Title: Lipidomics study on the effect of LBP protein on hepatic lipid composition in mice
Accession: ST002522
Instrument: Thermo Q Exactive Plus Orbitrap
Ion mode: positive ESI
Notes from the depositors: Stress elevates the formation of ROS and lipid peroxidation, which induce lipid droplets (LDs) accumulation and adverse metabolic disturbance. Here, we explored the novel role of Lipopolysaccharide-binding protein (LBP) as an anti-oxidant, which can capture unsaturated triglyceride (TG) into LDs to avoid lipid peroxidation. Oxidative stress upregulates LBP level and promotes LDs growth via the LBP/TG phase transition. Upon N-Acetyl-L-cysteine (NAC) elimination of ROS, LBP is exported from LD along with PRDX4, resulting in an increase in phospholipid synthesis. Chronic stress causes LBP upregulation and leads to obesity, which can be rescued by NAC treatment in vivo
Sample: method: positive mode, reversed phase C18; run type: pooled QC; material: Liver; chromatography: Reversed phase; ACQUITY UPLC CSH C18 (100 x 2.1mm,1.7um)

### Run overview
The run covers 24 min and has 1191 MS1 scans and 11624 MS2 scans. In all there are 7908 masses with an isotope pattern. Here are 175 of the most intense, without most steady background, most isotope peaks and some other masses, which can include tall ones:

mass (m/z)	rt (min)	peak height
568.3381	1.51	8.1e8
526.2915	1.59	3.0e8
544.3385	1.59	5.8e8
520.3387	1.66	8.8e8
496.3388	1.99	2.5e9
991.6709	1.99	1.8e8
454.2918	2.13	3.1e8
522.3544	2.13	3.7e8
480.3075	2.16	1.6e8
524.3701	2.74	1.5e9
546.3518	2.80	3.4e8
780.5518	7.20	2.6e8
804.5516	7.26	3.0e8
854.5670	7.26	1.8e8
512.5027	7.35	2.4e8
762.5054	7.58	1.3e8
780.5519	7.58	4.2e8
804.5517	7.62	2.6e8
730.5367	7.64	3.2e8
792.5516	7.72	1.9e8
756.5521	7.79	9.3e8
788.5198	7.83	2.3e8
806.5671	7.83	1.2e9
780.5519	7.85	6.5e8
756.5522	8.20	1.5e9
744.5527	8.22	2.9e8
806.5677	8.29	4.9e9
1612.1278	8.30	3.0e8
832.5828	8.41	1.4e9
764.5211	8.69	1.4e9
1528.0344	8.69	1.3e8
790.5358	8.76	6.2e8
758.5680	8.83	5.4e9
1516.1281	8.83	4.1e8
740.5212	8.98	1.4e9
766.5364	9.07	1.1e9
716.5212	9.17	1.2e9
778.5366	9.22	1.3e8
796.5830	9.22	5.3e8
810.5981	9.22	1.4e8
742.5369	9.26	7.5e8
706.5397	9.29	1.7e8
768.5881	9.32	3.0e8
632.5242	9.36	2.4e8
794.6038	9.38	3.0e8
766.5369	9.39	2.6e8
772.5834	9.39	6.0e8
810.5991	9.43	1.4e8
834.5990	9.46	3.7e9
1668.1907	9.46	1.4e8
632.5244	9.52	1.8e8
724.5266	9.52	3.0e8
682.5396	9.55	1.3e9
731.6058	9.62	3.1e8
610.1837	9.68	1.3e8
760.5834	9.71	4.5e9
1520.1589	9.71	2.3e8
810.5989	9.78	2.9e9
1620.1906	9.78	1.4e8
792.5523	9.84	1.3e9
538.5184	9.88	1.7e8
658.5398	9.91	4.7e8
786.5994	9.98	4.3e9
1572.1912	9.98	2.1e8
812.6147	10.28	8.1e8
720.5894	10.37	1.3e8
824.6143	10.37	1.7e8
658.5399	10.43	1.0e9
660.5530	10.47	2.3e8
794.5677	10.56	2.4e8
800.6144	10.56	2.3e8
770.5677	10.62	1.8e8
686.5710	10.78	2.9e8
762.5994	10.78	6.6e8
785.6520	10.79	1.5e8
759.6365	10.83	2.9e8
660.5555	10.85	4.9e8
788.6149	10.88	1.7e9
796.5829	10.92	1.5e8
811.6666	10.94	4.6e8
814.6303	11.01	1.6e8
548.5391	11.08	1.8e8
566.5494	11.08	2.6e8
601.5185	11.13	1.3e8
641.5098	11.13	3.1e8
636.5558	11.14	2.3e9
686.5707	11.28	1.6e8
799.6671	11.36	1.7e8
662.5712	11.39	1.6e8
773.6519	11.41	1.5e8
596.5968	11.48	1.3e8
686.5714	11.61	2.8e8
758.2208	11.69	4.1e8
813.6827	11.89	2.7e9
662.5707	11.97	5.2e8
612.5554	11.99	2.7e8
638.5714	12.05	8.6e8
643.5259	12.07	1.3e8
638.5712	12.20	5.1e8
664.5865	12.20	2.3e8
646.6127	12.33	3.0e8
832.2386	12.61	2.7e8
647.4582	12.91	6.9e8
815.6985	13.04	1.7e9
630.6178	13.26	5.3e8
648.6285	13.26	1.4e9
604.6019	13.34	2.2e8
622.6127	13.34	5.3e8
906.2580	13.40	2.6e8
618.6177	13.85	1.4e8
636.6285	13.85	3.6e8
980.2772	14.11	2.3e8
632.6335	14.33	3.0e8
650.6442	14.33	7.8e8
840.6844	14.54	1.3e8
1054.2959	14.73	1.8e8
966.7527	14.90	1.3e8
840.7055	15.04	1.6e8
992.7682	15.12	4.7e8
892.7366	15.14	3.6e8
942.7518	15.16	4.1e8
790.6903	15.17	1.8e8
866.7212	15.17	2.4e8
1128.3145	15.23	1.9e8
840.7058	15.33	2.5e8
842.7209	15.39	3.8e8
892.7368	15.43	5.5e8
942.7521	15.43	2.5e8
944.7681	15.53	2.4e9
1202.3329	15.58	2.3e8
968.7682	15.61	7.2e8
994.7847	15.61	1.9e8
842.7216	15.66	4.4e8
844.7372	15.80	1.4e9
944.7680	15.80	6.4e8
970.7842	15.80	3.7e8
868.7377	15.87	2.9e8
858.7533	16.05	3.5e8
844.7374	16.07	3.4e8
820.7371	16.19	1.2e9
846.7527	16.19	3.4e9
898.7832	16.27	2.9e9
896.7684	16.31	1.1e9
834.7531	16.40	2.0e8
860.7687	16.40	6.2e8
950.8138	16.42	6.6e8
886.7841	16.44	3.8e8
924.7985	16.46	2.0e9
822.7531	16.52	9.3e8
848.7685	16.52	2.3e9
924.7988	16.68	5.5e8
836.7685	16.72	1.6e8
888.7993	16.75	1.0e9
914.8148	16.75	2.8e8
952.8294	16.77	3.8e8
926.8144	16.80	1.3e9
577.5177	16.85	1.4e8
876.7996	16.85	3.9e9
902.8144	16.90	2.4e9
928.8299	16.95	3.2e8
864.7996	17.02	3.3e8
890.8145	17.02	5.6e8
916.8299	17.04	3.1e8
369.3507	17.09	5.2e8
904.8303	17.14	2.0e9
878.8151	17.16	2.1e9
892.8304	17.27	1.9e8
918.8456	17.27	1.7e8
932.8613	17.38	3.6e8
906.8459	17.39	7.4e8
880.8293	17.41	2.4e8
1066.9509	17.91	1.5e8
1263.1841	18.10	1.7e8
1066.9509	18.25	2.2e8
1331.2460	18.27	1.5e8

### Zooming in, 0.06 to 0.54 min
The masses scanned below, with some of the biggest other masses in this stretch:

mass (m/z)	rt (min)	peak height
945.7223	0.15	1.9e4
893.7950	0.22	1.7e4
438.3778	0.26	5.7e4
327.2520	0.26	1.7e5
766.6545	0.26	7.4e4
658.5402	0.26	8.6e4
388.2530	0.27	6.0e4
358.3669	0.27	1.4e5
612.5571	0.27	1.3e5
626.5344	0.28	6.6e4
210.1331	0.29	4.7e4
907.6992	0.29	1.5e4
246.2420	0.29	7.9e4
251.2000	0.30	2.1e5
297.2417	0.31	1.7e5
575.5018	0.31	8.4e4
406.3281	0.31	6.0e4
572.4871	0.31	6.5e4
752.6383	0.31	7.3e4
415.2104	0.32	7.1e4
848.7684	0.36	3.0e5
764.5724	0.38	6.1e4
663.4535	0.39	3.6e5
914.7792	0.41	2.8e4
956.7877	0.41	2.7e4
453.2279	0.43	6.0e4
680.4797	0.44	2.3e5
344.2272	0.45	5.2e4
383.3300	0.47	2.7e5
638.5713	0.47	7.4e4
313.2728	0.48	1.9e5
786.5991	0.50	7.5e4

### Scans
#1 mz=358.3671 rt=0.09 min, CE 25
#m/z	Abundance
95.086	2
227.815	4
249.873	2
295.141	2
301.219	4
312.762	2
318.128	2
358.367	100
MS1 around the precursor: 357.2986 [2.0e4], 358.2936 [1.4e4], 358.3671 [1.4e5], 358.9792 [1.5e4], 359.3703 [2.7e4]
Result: Best ion formula, uncertain: C22H48NO2+.

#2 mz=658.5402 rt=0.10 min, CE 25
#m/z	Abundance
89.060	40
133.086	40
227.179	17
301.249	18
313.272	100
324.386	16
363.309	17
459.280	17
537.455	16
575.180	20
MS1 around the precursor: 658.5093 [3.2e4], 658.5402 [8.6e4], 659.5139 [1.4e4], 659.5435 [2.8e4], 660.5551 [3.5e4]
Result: Composition C41H72NO5+; not identified further. This scan alone may not settle the call.

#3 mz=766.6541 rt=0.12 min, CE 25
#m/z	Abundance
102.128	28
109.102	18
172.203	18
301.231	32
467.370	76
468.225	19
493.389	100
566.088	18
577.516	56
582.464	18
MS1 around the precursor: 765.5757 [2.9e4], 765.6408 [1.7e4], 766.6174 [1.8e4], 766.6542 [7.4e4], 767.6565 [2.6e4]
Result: Best ion formula, uncertain: C46H88NO7+.

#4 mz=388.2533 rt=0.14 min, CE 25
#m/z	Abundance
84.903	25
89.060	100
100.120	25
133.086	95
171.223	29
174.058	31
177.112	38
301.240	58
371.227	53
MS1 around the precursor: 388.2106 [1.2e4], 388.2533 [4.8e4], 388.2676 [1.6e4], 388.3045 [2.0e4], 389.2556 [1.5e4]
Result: [M+NH4]+ of C16H34O9; probably Octaethylene glycol, OCCOCCOCCOCCOCCOCCOCCOCCO or a near isomer. Likely class: Organooxygen compounds. The spectrum may be mixed.
Candidates for C16H34O9 [M+NH4]+, with the chance of each:
- Octaethylene glycol, OCCOCCOCCOCCOCCOCCOCCOCCO, p=43%
- something else, p=57%
Assigned peaks:
- m/z 89.060 C4H9O2+
- m/z 133.086 C6H13O3+
- m/z 177.112 C8H17O4+
- m/z 371.227 C16H35O9+ loss of NH3

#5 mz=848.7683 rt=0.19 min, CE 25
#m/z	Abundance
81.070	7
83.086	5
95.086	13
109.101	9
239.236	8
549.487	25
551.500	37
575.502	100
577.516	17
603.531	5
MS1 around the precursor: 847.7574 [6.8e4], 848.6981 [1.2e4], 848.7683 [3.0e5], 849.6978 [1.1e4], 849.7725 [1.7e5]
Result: Ion C53H102NO6+, likely [M+NH4]+ of C53H98O6; structure open. Likely class: Glycerolipids.
Assigned peaks:
- m/z 81.070 C6H9+
- m/z 83.086 C6H11+
- m/z 95.086 C7H11+
- m/z 109.101 C8H13+
- m/z 549.487 C35H65O4+
- m/z 575.502 C37H67O4+

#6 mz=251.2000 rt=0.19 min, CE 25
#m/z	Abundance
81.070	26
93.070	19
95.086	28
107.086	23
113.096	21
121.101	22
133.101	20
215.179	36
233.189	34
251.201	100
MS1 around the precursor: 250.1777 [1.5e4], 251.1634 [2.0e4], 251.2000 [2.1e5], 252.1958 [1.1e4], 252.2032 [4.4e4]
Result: Composition C16H27O2+; not identified further.
Assigned peaks:
- m/z 81.070 C6H9+
- m/z 93.070 C7H9+
- m/z 95.086 C7H11+
- m/z 107.086 C8H11+
- m/z 113.096 C7H13O+
- m/z 121.101 C9H13+
- m/z 133.101 C10H13+
- m/z 215.179 C16H23+ loss of 2 H2O
- m/z 251.201 C16H27O2+ (precursor)

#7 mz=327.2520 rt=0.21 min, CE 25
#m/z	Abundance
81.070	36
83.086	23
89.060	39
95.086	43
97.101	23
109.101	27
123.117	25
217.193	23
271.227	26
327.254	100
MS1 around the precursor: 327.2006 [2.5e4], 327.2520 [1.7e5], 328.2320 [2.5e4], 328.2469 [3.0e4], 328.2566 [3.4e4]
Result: Composition C19H35O4+; not identified further.
Assigned peaks:
- m/z 81.070 C6H9+
- m/z 83.086 C6H11+
- m/z 95.086 C7H11+
- m/z 97.101 C7H13+
- m/z 109.101 C8H13+
- m/z 123.117 C9H15+
- m/z 271.227 C16H31O3+ loss of C3H4O
- m/z 327.254 C19H35O4+ (precursor)

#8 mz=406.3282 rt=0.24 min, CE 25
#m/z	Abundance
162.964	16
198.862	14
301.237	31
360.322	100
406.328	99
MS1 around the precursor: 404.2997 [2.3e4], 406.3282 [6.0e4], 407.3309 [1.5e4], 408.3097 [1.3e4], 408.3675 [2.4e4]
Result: Best ion formula, uncertain: C23H45NNaO3+. This ion alone may not settle the call.

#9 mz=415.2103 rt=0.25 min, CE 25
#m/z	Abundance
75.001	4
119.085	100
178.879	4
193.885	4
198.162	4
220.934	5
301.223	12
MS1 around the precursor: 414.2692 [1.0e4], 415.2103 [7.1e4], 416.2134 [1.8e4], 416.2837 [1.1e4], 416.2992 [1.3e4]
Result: Best ion formula, uncertain: C24H31O6+.
Candidates, with the chance of each:
- Schizandrin, COc1cc2c(c(OC)c1OC)-c1c(cc(OC)c(OC)c1OC)CC(C)(O)C(C)C2 as [M+H-H2O]+, p=46%
- Dimethyldibenzylidene sorbitol, Cc1ccc(C2OC3COC(c4ccc(C)c(C)c4)OC3C(C(O)CO)O2)cc1C as [M+H]+, p=5%
- something else, p=49%
Assigned peaks:
- m/z 119.085 C9H11+

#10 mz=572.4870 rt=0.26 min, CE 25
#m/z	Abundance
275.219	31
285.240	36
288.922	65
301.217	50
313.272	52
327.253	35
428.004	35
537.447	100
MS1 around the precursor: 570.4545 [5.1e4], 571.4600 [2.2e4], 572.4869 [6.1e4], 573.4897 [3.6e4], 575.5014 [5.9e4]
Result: Best ion formula, uncertain: C33H66NO6+.

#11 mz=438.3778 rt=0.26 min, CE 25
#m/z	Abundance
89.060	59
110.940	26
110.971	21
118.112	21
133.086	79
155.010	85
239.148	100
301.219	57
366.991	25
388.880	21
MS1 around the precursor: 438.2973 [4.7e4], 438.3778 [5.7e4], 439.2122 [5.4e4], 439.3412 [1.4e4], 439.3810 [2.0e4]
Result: Best ion formula, uncertain: C23H52NO6+. The call may need more than this one scan.

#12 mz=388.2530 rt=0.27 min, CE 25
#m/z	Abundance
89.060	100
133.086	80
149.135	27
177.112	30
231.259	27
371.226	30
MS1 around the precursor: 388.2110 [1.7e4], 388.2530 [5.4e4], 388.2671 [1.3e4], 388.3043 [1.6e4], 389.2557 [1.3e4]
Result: [M+NH4]+ of C16H34O9: Octaethylene glycol, OCCOCCOCCOCCOCCOCCOCCOCCO, or an isomer much like it. Likely class: Organooxygen compounds.
Candidates for C16H34O9 [M+NH4]+, with the chance of each:
- Octaethylene glycol, OCCOCCOCCOCCOCCOCCOCCOCCO, p=44%
- something else, p=56%
Assigned peaks:
- m/z 89.060 C4H9O2+
- m/z 133.086 C6H13O3+
- m/z 177.112 C8H17O4+

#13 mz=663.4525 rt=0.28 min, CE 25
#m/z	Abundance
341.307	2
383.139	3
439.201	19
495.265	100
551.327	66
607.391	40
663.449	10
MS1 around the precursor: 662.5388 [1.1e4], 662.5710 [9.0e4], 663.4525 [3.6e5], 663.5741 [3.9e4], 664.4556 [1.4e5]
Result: Neutral formula C42H63O4P ([M+H]+); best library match Tris(2,4-di-tert-butylphenyl)phosphate, SMILES CC(C)(C)c1ccc(OP(=O)(Oc2ccc(C(C)(C)C)cc2C(C)(C)C)Oc2ccc(C(C)(C)C)cc2C(C)(C)C)c(C(C)(C)C)c1. (Organic phosphoric acids and derivatives).
Assigned peaks:
- m/z 551.327 C34H48O4P+
- m/z 607.391 C38H56O4P+ loss of C4H8
- m/z 663.449 C42H64O4P+ (precursor)

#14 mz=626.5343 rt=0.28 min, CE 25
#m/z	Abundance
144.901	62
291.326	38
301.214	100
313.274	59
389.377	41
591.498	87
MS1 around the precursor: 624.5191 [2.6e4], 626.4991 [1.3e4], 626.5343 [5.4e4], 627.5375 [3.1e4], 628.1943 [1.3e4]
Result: Best ion formula, uncertain: C37H72NO6+.

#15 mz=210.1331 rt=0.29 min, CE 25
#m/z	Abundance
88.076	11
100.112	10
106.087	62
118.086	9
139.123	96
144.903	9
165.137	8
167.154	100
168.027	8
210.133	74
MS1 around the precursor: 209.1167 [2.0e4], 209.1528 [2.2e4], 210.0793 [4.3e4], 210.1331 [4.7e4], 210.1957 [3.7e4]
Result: Best ion formula, uncertain: C8H20NO5+. The spectrum may be mixed.

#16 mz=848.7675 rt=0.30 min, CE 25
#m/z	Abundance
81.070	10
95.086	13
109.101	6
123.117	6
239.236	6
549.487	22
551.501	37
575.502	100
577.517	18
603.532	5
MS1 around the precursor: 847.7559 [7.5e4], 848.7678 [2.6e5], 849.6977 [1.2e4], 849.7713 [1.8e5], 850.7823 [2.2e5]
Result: triacylglycerol; TG 50:2; C53H98O6; [M+NH4]+.
Assigned peaks:
- m/z 81.070 C6H9+
- m/z 95.086 C7H11+
- m/z 109.101 C8H13+
- m/z 123.117 C9H15+
- m/z 549.487 C35H65O4+

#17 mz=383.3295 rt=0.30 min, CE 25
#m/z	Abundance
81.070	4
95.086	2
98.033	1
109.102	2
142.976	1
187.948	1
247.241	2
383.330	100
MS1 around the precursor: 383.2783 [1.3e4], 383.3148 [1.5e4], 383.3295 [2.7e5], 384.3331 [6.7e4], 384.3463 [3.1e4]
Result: Composition C27H43O+; not identified further. Likely class: Steroids and steroid derivatives.
Candidates, with the chance of each:
- 3,5-cholestadien-7-one, CC(C)CCCC(C)C1CCC2C3C(=O)C=C4C=CCCC4(C)C3CCC12C as [M+H]+, p=32%
- CC(C)CCCC(C)C1CCC2C3C(C=O)=C4C=CCCC4(C)C3CCC12C as [M+H]+, p=13%
- 7-Oxocholesterol, CC(C)CCCC(C)C1CCC2C3C(=O)C=C4CC(O)CCC4(C)C3CCC12C as [M+H-H2O]+, p=8%
- something else, p=47%
Assigned peaks:
- m/z 81.070 C6H9+
- m/z 95.086 C7H11+
- m/z 109.102 C8H13+
- m/z 383.330 C27H43O+ (precursor)

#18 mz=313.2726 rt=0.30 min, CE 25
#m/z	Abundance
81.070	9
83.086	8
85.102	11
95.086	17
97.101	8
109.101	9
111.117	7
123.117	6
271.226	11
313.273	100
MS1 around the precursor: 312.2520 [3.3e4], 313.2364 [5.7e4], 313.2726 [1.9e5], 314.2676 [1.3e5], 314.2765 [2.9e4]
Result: Composition C19H37O3+; not identified further. Possibly formed in the source.
Assigned peaks:
- m/z 81.070 C6H9+
- m/z 83.086 C6H11+
- m/z 85.102 C6H13+
- m/z 95.086 C7H11+
- m/z 97.101 C7H13+
- m/z 109.101 C8H13+
- m/z 111.117 C8H15+
- m/z 123.117 C9H15+
- m/z 313.273 C19H37O3+ (precursor)

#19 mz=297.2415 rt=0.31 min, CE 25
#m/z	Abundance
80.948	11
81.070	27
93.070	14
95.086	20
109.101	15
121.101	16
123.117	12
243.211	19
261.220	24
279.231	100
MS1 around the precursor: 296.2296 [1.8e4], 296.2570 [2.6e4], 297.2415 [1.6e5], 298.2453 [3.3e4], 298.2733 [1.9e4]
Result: Composition C18H33O3+; not identified further.
Assigned peaks:
- m/z 81.070 C6H9+
- m/z 93.070 C7H9+
- m/z 95.086 C7H11+
- m/z 109.101 C8H13+
- m/z 121.101 C9H13+
- m/z 123.117 C9H15+
- m/z 243.211 C18H27+ loss of 3 H2O
- m/z 279.231 C18H31O2+ loss of H2O

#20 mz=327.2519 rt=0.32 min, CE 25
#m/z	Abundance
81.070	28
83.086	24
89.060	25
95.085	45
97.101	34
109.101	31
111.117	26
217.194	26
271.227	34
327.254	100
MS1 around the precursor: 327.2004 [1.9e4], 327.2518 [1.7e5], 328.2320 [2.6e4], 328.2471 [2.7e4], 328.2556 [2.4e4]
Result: Composition C19H35O4+; not identified further.
Assigned peaks:
- m/z 81.070 C6H9+
- m/z 83.086 C6H11+
- m/z 95.085 C7H11+
- m/z 97.101 C7H13+
- m/z 109.101 C8H13+
- m/z 111.117 C8H15+
- m/z 271.227 C16H31O3+ loss of C3H4O
- m/z 327.254 C19H35O4+ (precursor)

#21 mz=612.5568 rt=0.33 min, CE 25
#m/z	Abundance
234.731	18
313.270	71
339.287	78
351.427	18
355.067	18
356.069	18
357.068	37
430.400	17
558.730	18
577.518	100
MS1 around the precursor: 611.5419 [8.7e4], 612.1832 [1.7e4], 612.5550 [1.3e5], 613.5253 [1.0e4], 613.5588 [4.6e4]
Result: Composition C37H74NO5+; not identified further.

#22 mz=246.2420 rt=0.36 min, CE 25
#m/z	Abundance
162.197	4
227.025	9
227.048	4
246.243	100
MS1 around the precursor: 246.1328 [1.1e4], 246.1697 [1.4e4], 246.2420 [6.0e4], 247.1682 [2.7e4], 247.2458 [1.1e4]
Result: Best ion formula, uncertain: C14H32NO2+.

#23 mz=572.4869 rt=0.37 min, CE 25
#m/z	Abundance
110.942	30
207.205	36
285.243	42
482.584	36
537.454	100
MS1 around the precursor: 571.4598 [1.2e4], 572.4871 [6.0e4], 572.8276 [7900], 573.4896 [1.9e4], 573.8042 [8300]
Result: Composition C33H66NO6+; not identified further.
Assigned peaks:
- m/z 285.243 C17H33O3+
- m/z 537.454 C33H61O5+ loss of H2O + NH3

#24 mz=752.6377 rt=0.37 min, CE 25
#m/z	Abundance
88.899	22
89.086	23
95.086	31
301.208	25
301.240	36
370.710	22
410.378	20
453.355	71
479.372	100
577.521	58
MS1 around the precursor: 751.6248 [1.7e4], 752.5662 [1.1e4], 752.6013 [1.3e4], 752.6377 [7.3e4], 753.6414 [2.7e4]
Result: Best ion formula, uncertain: C45H86NO7+.

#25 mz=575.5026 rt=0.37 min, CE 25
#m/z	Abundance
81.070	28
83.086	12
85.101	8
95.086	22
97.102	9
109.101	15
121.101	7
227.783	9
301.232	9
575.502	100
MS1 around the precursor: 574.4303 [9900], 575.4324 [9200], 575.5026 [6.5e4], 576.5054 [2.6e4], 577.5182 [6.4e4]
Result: Best ion formula, uncertain: C37H67O4+.
Assigned peaks:
- m/z 81.070 C6H9+
- m/z 83.086 C6H11+
- m/z 85.101 C6H13+
- m/z 95.086 C7H11+
- m/z 97.102 C7H13+
- m/z 109.101 C8H13+
- m/z 121.101 C9H13+
- m/z 575.502 C37H67O4+ (precursor)

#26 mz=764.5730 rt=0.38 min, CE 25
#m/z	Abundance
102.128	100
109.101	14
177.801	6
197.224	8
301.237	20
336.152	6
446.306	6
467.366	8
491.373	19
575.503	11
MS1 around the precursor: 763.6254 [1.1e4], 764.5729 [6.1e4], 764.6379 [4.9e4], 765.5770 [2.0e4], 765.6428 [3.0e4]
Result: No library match. No confident formula. Small ions: 109.101 C8H13+, 102.128 C6H16N+.

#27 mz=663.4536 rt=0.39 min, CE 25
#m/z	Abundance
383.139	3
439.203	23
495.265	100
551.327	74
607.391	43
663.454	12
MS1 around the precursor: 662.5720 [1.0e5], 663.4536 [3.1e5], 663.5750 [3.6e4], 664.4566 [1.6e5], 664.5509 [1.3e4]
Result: Putatively Tris(2,4-di-tert-butylphenyl)phosphate (C42H63O4P, [M+H]+): CC(C)(C)c1ccc(OP(=O)(Oc2ccc(C(C)(C)C)cc2C(C)(C)C)Oc2ccc(C(C)(C)C)cc2C(C)(C)C)c(C(C)(C)C)c1 Regioisomers cannot be ruled out by MS2. Compound class: Organic acids and derivatives / Organic phosphoric acids and derivatives.
Assigned peaks:
- m/z 439.203 C26H32O4P+
- m/z 495.265 C30H40O4P+
- m/z 551.327 C34H48O4P+
- m/z 607.391 C38H56O4P+ loss of C4H8
- m/z 663.454 C42H64O4P+ (precursor)

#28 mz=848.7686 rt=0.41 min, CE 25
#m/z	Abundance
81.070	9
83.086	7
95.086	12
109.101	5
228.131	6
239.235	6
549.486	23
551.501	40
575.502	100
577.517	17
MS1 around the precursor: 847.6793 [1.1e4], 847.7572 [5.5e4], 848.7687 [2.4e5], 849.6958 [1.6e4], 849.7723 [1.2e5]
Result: triacylglycerol; TG 50:2; C53H98O6; [M+NH4]+. Only the total of carbons and double bonds is known.
Assigned peaks:
- m/z 81.070 C6H9+
- m/z 83.086 C6H11+
- m/z 95.086 C7H11+
- m/z 109.101 C8H13+
- m/z 575.502 C37H67O4+

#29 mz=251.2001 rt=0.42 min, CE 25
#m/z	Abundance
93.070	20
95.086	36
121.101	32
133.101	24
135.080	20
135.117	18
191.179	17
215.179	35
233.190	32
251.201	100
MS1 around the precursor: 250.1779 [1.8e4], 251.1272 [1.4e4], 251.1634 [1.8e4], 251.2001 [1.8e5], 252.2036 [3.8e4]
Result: Composition C16H27O2+; not identified further.
Assigned peaks:
- m/z 93.070 C7H9+
- m/z 95.086 C7H11+
- m/z 121.101 C9H13+
- m/z 133.101 C10H13+
- m/z 135.080 C9H11O+
- m/z 135.117 C10H15+
- m/z 191.179 C14H23+ loss of C2H4O2
- m/z 233.190 C16H25O+ loss of H2O
- m/z 251.201 C16H27O2+ (precursor)

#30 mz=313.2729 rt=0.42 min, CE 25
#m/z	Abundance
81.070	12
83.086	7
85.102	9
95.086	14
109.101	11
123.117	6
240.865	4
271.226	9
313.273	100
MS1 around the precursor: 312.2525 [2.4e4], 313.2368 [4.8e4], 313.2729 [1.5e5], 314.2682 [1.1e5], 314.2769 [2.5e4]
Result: Composition C19H37O3+; not identified further. Likely class: Glycerolipids. Possibly formed in the source.
Assigned peaks:
- m/z 81.070 C6H9+
- m/z 83.086 C6H11+
- m/z 85.102 C6H13+
- m/z 95.086 C7H11+
- m/z 109.101 C8H13+
- m/z 123.117 C9H15+
- m/z 313.273 C19H37O3+ (precursor)

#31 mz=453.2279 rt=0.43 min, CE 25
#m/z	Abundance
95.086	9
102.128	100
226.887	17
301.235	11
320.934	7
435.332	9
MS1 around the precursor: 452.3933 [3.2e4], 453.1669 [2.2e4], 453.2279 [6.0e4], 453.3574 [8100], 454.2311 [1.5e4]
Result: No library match. No confident formula. Small ions: 102.128 C6H16N+, 95.086 C7H11+.

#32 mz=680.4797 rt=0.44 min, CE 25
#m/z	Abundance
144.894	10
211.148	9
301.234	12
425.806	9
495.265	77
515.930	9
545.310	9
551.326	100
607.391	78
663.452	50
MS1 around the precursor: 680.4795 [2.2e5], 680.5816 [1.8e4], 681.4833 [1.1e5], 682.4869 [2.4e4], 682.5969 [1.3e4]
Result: Composition C42H67NO4P+; not identified further. This ion alone may not settle the call.

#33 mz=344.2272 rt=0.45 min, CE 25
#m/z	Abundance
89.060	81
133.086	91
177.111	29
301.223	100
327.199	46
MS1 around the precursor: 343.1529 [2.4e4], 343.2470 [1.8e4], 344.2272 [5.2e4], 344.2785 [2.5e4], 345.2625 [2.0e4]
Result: Composition C14H34NO8+; not identified further.

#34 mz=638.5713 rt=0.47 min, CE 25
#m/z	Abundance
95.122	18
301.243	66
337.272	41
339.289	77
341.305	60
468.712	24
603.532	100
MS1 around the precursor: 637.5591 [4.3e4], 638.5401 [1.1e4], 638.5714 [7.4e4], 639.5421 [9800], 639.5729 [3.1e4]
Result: DG 36:2, C39H72O5, [M+NH4]+; diacylglycerol by its class-specific fragments. Only the total of carbons and double bonds is known.
Assigned peaks:
- m/z 339.289 C21H39O3+
- m/z 341.305 C21H41O3+

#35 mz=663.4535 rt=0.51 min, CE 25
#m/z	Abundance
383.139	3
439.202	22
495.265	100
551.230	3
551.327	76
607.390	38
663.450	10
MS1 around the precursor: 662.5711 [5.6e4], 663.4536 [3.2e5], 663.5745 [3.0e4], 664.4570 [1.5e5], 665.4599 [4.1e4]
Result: C42H63O4P, seen as [M+H]+. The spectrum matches Tris(2,4-di-tert-butylphenyl)phosphate, CC(C)(C)c1cc(C(C)(C)C)ccc1OP(=O)(Oc1ccc(C(C)(C)C)cc1C(C)(C)C)Oc1ccc(C(C)(C)C)cc1C(C)(C)C (MSI level 2). A positional isomer or stereoisomer could give the same spectrum. Belongs to Organic phosphoric acids and derivatives.
Assigned peaks:
- m/z 439.202 C26H32O4P+
- m/z 495.265 C30H40O4P+
- m/z 551.327 C34H48O4P+
- m/z 607.390 C38H56O4P+ loss of C4H8
- m/z 663.450 C42H64O4P+ (precursor)

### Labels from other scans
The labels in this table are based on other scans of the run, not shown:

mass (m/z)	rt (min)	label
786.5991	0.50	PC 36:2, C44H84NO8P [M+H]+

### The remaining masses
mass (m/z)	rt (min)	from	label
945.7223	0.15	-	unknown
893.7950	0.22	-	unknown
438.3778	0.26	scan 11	tentatively C23H52NO6+
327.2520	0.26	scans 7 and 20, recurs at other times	C19H35O4+ (perhaps background, or a peak's tail)
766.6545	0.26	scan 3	tentatively C46H88NO7+
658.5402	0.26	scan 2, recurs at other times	probably C41H72NO5+ (perhaps background, or a peak's tail)
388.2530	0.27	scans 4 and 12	likely Octaethylene glycol or an isomer, C16H34O9 [M+NH4]+ (the spectrum may be mixed), usually a lab contaminant
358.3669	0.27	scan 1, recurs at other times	tentatively C22H48NO2+ (perhaps background, or a peak's tail)
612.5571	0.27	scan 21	probably C37H74NO5+
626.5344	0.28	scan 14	tentatively C37H72NO6+
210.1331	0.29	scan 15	tentatively C8H20NO5+ (the spectrum may be mixed)
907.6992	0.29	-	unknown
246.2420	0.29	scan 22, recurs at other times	tentatively C14H32NO2+ (perhaps background, or a peak's tail)
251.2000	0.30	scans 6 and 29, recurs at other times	C16H27O2+ (perhaps background, or a peak's tail)
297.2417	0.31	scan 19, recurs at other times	C18H33O3+ (perhaps background, or a peak's tail)
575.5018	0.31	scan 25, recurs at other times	tentatively C37H67O4+ (perhaps background, or a peak's tail)
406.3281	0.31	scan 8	tentatively C23H45NNaO3+
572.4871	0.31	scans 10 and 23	tentatively C33H66NO6+
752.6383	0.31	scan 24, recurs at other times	tentatively C45H86NO7+ (perhaps background, or a peak's tail)
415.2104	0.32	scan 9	tentatively C24H31O6+
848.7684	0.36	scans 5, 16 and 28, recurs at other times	TG 50:2, C53H98O6 [M+NH4]+ (perhaps background, or a peak's tail)
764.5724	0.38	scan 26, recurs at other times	unknown (perhaps background, or a peak's tail)
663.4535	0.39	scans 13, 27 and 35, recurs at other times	putatively Tris(2,4-di-tert-butylphenyl)phosphate, C42H63O4P [M+H]+, usually a lab contaminant (perhaps background, or a peak's tail)
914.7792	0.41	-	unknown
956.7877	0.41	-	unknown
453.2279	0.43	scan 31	unknown
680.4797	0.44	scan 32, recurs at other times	probably C42H67NO4P+ (perhaps background, or a peak's tail)
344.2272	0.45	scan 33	probably C14H34NO8+
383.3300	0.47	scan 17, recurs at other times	C27H43O+ (perhaps background, or a peak's tail)
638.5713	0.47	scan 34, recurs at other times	DG 36:2, C39H72O5 [M+NH4]+ (perhaps background, or a peak's tail)
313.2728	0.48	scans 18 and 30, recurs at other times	C19H37O3+ (perhaps background, or a peak's tail)